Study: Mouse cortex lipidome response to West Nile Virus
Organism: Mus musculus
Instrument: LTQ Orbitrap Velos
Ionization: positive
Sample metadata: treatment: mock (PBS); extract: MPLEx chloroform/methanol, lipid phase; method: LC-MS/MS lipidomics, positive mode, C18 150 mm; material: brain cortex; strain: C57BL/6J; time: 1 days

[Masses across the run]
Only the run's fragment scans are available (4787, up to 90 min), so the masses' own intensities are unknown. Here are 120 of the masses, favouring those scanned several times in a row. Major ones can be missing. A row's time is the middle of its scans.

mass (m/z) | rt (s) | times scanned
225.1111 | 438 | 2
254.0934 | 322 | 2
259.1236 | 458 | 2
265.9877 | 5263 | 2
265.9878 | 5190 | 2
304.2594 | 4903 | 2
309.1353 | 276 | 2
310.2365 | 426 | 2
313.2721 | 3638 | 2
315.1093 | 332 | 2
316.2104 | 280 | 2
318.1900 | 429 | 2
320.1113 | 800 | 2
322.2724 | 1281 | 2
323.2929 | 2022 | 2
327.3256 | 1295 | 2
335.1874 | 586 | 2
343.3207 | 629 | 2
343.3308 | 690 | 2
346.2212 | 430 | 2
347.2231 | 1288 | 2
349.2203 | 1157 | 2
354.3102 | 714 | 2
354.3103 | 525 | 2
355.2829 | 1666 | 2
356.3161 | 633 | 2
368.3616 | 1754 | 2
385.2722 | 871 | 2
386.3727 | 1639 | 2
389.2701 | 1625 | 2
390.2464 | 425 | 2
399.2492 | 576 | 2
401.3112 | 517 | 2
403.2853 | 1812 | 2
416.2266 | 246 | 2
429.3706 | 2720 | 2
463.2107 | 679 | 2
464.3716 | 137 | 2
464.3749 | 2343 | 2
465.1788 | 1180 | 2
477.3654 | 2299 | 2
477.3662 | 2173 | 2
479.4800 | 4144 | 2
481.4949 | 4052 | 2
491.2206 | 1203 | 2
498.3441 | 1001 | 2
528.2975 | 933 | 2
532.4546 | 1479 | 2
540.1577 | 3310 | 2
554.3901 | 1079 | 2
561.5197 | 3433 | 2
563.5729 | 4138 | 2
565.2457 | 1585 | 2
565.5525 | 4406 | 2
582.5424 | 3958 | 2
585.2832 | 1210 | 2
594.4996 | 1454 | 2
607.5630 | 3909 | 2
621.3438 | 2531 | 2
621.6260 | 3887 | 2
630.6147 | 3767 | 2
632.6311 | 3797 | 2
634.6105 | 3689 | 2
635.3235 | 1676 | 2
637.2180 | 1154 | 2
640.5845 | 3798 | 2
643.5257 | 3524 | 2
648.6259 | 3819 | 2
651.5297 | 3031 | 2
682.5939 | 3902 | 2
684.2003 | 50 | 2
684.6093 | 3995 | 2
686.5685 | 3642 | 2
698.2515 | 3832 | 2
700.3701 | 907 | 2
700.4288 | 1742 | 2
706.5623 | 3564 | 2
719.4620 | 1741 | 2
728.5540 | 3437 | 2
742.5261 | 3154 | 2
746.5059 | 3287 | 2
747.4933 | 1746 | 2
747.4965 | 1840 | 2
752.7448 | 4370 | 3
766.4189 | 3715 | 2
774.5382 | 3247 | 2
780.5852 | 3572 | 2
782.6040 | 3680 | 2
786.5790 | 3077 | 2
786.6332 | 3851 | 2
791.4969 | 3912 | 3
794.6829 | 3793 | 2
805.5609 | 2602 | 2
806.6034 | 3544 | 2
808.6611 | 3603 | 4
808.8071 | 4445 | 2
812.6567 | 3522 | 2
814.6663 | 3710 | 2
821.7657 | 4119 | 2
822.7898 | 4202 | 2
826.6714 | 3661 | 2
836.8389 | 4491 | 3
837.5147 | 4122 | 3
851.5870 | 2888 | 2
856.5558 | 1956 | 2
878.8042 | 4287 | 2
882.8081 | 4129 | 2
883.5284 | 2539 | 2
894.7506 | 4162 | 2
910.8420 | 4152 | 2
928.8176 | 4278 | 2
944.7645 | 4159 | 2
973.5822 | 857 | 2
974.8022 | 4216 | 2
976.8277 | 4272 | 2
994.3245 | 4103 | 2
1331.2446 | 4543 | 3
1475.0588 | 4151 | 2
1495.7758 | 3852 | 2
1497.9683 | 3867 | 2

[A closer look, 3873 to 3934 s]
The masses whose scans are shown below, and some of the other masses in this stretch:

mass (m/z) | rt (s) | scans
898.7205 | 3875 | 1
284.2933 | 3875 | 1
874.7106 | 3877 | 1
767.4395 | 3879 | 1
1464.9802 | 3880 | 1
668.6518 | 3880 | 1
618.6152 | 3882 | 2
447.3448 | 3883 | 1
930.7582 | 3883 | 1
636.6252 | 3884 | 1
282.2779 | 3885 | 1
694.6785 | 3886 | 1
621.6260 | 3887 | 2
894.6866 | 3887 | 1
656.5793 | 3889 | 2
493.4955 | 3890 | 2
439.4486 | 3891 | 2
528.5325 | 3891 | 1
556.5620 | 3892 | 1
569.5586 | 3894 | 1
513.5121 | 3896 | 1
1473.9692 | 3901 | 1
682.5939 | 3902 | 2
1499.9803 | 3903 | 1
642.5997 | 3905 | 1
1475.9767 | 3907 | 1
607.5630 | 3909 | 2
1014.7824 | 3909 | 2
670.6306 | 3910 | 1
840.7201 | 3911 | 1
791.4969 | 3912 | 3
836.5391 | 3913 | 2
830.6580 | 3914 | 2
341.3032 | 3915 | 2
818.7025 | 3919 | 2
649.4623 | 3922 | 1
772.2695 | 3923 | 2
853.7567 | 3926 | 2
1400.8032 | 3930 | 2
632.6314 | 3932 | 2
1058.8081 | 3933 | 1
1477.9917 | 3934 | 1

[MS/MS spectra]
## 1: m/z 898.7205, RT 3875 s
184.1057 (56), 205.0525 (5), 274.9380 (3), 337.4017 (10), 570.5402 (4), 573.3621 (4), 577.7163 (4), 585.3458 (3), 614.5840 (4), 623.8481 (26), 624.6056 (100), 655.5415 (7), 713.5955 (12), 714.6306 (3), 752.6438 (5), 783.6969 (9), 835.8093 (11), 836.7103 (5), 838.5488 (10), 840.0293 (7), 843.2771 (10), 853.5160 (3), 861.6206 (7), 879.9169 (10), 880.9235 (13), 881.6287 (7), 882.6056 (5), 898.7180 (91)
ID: Tentative composition C52H101NO8P+. A better scan would help confirm this.

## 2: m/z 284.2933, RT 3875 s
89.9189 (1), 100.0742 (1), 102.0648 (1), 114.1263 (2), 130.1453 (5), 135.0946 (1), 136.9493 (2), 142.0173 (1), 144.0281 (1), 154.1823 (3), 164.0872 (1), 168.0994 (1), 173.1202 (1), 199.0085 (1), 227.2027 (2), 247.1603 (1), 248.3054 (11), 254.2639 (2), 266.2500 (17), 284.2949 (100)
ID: Tentative composition C18H38NO+.

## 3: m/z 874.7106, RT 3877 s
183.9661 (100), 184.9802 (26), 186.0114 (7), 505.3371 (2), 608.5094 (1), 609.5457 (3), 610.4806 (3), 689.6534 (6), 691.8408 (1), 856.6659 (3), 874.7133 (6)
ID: Tentative composition C50H99NO8P+. The selected precursor is its M+2 isotope peak.

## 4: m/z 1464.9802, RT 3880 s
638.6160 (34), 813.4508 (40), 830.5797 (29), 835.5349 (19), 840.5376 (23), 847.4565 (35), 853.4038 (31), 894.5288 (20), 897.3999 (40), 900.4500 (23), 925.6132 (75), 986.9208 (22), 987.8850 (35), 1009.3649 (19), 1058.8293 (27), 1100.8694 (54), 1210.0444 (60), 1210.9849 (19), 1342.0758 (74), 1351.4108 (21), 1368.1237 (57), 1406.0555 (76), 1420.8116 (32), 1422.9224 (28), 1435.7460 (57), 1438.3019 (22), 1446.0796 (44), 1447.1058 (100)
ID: Tentative composition C81H144NO17P2+. Much of the strong signal is not assigned to this ion.

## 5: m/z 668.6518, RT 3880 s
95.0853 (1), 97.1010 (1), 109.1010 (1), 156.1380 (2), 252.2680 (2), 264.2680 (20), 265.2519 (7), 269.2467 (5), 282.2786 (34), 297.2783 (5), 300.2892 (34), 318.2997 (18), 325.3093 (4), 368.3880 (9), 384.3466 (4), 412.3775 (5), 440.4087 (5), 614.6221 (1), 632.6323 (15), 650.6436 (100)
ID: Probably Cer 42:0;O3, C42H85NO4, as [M+H]+.
Fragment ions: 650.6436 C42H84NO3+ (H2O lost); 632.6323 C42H82NO2+ (2 H2O lost); 440.4087 C27H54NO3+; 412.3775 C25H50NO3+; 384.3466 C23H46NO3+; 368.3880 C24H50NO+; 325.3093 C21H41O2+; 318.2997 C18H40NO3+; 300.2892 C18H38NO2+; 297.2783 C19H37O2+; 282.2786 C18H36NO+; 269.2467 C17H33O2+; 265.2519 C18H33O+; 264.2680 C18H34N+

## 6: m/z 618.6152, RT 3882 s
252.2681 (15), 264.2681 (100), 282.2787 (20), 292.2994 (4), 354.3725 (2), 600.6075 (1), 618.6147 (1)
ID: The fragments point to ceramide: Cer 18:1;O2/23:0, C41H81NO3, [M+H-H2O]+.
Fragment ions: 618.6147 C41H80NO2+ precursor; 282.2787 C18H36NO+; 264.2681 C18H34N+; 252.2681 C17H34N+

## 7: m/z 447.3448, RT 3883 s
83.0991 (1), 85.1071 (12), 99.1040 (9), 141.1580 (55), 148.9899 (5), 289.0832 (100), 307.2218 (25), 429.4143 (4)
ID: Tentative composition C28H47O4+. Much of the strong signal is not assigned to this ion.

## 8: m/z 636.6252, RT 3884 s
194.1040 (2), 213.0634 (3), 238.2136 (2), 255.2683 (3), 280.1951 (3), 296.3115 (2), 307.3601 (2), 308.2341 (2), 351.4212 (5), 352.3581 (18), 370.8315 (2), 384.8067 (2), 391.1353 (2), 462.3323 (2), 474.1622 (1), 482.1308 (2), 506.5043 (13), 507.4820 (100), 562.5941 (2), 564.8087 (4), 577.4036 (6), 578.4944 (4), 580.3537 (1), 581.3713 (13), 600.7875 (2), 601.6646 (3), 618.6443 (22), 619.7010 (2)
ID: Tentative composition C41H82NO3+.

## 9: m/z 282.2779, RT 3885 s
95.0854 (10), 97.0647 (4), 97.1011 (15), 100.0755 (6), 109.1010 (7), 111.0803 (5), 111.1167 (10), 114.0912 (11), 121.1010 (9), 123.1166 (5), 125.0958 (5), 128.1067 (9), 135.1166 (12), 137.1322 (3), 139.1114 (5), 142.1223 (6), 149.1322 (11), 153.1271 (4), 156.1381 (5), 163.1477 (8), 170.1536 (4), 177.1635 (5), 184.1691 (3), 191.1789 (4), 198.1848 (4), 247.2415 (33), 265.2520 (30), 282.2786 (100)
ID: The ion is C18H36NO+.
Fragment ions: 282.2786 C18H36NO+ precursor; 265.2520 C18H33O+ (NH3 lost); 247.2415 C18H31+ (H2O + NH3 lost); 198.1848 C12H24NO+ (C6H12 lost); 184.1691 C11H22NO+ (C7H14 lost); 170.1536 C10H20NO+ (C8H16 lost); 156.1381 C9H18NO+ (C9H18 lost); 153.1271 C10H17O+ (C8H19N lost); 149.1322 C11H17+; 142.1223 C8H16NO+ (C10H20 lost); 139.1114 C9H15O+ (C9H21N lost); 137.1322 C10H17+ (C8H19NO lost); 135.1166 C10H15+; 128.1067 C7H14NO+ (C11H22 lost); 125.0958 C8H13O+ (C10H23N lost); 123.1166 C9H15+ (C9H21NO lost); 121.1010 C9H13+; 114.0912 C6H12NO+ (C12H24 lost); 111.1167 C8H15+ (C10H21NO lost); 111.0803 C7H11O+ (C11H25N lost); 109.1010 C8H13+ (C10H23NO lost); 100.0755 C5H10NO+ (C13H26 lost); 97.1011 C7H13+ (C11H23NO lost); 97.0647 C6H9O+ (C12H27N lost); 95.0854 C7H11+ (C11H25NO lost)

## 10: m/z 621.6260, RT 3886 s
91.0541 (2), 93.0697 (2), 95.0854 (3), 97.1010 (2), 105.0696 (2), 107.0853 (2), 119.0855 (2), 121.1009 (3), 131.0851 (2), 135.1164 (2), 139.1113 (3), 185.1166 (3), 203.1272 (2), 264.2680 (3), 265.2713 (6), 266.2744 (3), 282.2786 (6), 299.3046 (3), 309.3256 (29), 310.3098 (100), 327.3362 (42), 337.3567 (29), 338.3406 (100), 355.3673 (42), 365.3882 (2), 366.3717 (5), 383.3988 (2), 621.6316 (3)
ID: C40H81N2O2+; most likely C40H80N2O2 as [M+H]+. No structure assigned.
Structure candidates for C40H80N2O2 [M+H]+, most likely first: CCCCCCCCCCCCCCCCCCCC(=O)NCCNC(=O)CCCCCCCCCCCCCCCCC (in silico) 21%; not listed 79%
Fragment ions: 621.6316 C40H81N2O2+ precursor; 366.3717 C24H48NO+; 355.3673 C22H47N2O+; 338.3406 C22H44NO+; 337.3567 C22H45N2+; 327.3362 C20H43N2O+; 310.3098 C20H40NO+; 309.3256 C20H41N2+; 282.2786 C18H36NO+

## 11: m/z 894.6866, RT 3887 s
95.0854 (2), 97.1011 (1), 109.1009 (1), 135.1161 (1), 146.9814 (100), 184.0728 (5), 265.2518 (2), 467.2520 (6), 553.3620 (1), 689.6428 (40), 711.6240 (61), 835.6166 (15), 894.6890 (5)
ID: A weak lead: PC 42:1, C50H98NO8P, [M+Na]+. Another ion of the same compound would help confirm this.
Fragment ions: 894.6890 C50H98NNaO8P+ precursor; 835.6166 C47H89NaO8P+ (C3H9N lost); 467.2520 C23H41NaO6P+; 146.9814 C2H5NaO4P+

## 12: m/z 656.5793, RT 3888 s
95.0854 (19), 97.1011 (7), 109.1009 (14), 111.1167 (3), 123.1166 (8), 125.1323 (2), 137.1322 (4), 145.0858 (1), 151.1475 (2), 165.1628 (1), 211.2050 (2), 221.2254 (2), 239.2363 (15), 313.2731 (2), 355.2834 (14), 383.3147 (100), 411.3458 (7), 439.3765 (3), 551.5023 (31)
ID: C39H78NO6+; most likely C39H74O6 as [M+NH4]+. No structure assigned.
Fragment ions: 551.5023 C35H67O4+ (C4H11NO2 lost); 411.3458 C25H47O4+; 383.3147 C23H43O4+; 355.2834 C21H39O4+; 239.2363 C16H31O+; 137.1322 C10H17+; 123.1166 C9H15+; 109.1009 C8H13+; 97.1011 C7H13+; 95.0854 C7H11+

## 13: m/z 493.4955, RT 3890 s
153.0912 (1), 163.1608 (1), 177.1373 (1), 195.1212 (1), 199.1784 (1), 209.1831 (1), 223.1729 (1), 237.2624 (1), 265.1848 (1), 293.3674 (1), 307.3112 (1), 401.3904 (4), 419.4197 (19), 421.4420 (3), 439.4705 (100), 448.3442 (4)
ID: Tentative composition C33H65O2+. Another ion of the same compound would help confirm this.

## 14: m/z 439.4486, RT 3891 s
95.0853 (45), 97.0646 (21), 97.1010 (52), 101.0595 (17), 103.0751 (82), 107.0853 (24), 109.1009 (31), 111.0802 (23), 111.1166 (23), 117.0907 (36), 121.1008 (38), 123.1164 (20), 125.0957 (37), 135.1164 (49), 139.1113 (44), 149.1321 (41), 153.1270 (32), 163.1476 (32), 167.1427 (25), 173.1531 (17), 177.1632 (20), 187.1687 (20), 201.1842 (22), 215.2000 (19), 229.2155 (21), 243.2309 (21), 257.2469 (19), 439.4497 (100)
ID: C29H59O2+; most likely C29H58O2 as [M+H]+. No structure assigned. Class: Fatty Acyls.
Structure candidates for C29H58O2 [M+H]+, most likely first: Methyl octacosanoate, CCCCCCCCCCCCCCCCCCCCCCCCCCCC(=O)OC 24%; ethyl heptacosanoate, CCCCCCCCCCCCCCCCCCCCCCCCCCC(=O)OCC 4%; pentyl tetracosanoate, CCCCCCCCCCCCCCCCCCCCCCCC(=O)OCCCCC 4%; not listed 68%
Fragment ions: 439.4497 C29H59O2+ precursor; 257.2469 C16H33O2+ (C13H26 lost); 243.2309 C15H31O2+ (C14H28 lost); 229.2155 C14H29O2+; 215.2000 C13H27O2+; 201.1842 C12H25O2+; 187.1687 C11H23O2+; 177.1632 C13H21+; 173.1531 C10H21O2+; 167.1427 C11H19O+; 163.1476 C12H19+; 153.1270 C10H17O+; 149.1321 C11H17+; 139.1113 C9H15O+; 135.1164 C10H15+; 125.0957 C8H13O+; 123.1164 C9H15+; 121.1008 C9H13+; 117.0907 C6H13O2+; 111.1166 C8H15+; 111.0802 C7H11O+; 109.1009 C8H13+; 107.0853 C8H11+; 103.0751 C5H11O2+; 101.0595 C5H9O2+; 97.1010 C7H13+; 97.0646 C6H9O+; 95.0853 C7H11+

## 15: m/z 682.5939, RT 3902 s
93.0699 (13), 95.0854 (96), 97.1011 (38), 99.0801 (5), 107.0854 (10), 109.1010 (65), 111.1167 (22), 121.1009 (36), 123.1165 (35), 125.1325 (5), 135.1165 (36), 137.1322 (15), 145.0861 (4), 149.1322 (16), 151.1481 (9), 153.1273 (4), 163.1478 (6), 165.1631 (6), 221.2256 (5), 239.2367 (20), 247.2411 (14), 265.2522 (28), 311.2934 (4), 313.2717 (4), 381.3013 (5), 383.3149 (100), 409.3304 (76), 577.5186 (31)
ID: C41H80NO6+; most likely C41H76O6 as [M+NH4]+. No structure assigned.
Fragment ions: 577.5186 C37H69O4+ (C4H11NO2 lost); 409.3304 C25H45O4+; 383.3149 C23H43O4+; 381.3013 C23H41O4+; 313.2717 C19H37O3+; 265.2522 C18H33O+; 247.2411 C18H31+; 239.2367 C16H31O+; 221.2256 C16H29+; 165.1631 C12H21+; 163.1478 C12H19+; 153.1273 C10H17O+; 151.1481 C11H19+; 149.1322 C11H17+; 145.0861 C7H13O3+; 137.1322 C10H17+; 135.1165 C10H15+; 125.1325 C9H17+; 123.1165 C9H15+; 121.1009 C9H13+; 111.1167 C8H15+; 109.1010 C8H13+; 107.0854 C8H11+; 99.0801 C6H11O+; 97.1011 C7H13+; 95.0854 C7H11+; 93.0699 C7H9+

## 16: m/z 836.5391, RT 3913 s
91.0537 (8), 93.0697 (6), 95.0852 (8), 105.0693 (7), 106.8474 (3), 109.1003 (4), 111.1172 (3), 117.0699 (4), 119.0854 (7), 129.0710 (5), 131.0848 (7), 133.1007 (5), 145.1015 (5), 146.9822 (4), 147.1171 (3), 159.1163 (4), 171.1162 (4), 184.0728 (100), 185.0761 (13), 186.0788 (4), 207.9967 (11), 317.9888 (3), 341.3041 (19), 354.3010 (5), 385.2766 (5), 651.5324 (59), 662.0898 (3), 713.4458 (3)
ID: C46H79NO10P+; most likely C46H78NO10P as [M+H]+. No structure assigned.
Fragment ions: 354.3010 C21H40NO3+; 341.3041 C21H41O3+; 184.0728 C5H15NO4P+; 171.1162 C13H15+; 159.1163 C12H15+; 145.1015 C11H13+; 133.1007 C10H13+; 131.0848 C10H11+; 119.0854 C9H11+; 117.0699 C9H9+; 109.1003 C8H13+; 105.0693 C8H9+; 95.0852 C7H11+; 93.0697 C7H9+; 91.0537 C7H7+

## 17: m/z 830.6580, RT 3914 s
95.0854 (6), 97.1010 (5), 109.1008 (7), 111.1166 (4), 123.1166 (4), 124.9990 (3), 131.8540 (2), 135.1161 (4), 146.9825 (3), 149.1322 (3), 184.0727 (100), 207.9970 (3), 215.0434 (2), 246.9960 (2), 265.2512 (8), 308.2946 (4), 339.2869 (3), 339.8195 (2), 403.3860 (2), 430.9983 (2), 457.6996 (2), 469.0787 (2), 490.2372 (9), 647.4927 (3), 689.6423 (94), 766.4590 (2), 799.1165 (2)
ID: The ion is C47H93NO8P+.
Fragment ions: 689.6423 C45H85O4+ (C2H8NO4P lost); 308.2946 C20H38NO+; 265.2512 C18H33O+; 184.0727 C5H15NO4P+; 123.1166 C9H15+; 109.1008 C8H13+; 97.1010 C7H13+; 95.0854 C7H11+

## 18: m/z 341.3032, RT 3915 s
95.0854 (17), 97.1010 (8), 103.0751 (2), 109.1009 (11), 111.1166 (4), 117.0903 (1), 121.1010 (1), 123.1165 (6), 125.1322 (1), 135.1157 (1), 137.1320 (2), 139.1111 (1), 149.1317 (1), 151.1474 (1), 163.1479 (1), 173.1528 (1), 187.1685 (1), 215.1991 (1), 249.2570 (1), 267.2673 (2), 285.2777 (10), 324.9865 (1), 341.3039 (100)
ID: The ion is C21H41O3+. Class: Glycerolipids.
Fragment ions: 341.3039 C21H41O3+ precursor; 285.2777 C18H37O2+ (C3H4O lost); 267.2673 C18H35O+ (C3H6O2 lost); 249.2570 C18H33+ (C3H8O3 lost); 151.1474 C11H19+ (C10H22O3 lost); 149.1317 C11H17+; 137.1320 C10H17+; 135.1157 C10H15+; 125.1322 C9H17+; 123.1165 C9H15+; 121.1010 C9H13+; 117.0903 C6H13O2+; 111.1166 C8H15+; 109.1009 C8H13+; 103.0751 C5H11O2+; 97.1010 C7H13+; 95.0854 C7H11+

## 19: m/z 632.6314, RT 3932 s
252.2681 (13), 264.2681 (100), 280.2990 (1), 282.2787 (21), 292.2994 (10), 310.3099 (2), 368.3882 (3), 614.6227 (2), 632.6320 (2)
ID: ceramide; Cer 18:1;O2/24:0; C42H83NO3; [M+H-H2O]+.
Fragment ions: 632.6320 C42H82NO2+ precursor; 292.2994 C20H38N+; 282.2787 C18H36NO+; 264.2681 C18H34N+; 252.2681 C17H34N+

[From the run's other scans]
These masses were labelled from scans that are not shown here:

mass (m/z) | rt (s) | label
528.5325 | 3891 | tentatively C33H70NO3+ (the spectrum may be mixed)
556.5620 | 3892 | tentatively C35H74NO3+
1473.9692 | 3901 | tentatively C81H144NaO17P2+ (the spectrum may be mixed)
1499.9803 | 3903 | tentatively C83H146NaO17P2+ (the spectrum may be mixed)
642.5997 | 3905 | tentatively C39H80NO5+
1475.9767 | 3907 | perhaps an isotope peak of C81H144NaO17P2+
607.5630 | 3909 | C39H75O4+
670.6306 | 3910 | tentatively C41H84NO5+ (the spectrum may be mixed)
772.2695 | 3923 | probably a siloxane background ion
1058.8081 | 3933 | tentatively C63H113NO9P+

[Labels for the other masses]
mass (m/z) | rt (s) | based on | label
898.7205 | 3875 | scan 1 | tentatively C52H101NO8P+
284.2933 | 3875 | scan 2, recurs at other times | tentatively C18H38NO+ (perhaps background, or a peak's tail)
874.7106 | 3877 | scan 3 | perhaps an isotope peak of C50H99NO8P+
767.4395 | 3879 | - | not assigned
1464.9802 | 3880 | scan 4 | tentatively C81H144NO17P2+ (the spectrum may be mixed)
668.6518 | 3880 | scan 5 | likely Cer 42:0;O3, C42H85NO4 [M+H]+
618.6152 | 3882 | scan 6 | Cer 18:1;O2/23:0, C41H81NO3 [M+H-H2O]+
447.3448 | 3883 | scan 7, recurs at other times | tentatively C28H47O4+ (the spectrum may be mixed) (perhaps background, or a peak's tail)
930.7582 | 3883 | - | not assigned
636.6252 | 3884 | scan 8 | tentatively C41H82NO3+
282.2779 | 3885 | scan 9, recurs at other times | C18H36NO+ (perhaps background, or a peak's tail)
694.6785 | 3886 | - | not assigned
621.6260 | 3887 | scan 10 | probably C40H80N2O2 [M+H]+
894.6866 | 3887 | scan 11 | tentatively PC 42:1, C50H98NO8P [M+Na]+
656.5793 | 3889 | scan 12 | probably C39H74O6 [M+NH4]+
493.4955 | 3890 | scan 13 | tentatively C33H65O2+
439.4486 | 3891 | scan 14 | probably C29H58O2 [M+H]+
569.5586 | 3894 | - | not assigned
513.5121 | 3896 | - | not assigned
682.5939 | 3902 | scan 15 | probably C41H76O6 [M+NH4]+
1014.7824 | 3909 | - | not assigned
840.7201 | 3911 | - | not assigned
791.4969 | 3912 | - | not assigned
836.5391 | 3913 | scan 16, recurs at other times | probably C46H78NO10P [M+H]+ (perhaps background, or a peak's tail)
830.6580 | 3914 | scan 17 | C47H93NO8P+
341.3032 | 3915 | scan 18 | C21H41O3+
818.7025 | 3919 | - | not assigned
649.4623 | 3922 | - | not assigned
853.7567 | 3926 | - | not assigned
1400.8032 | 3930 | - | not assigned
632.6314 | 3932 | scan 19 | Cer 18:1;O2/24:0, C42H83NO3 [M+H-H2O]+
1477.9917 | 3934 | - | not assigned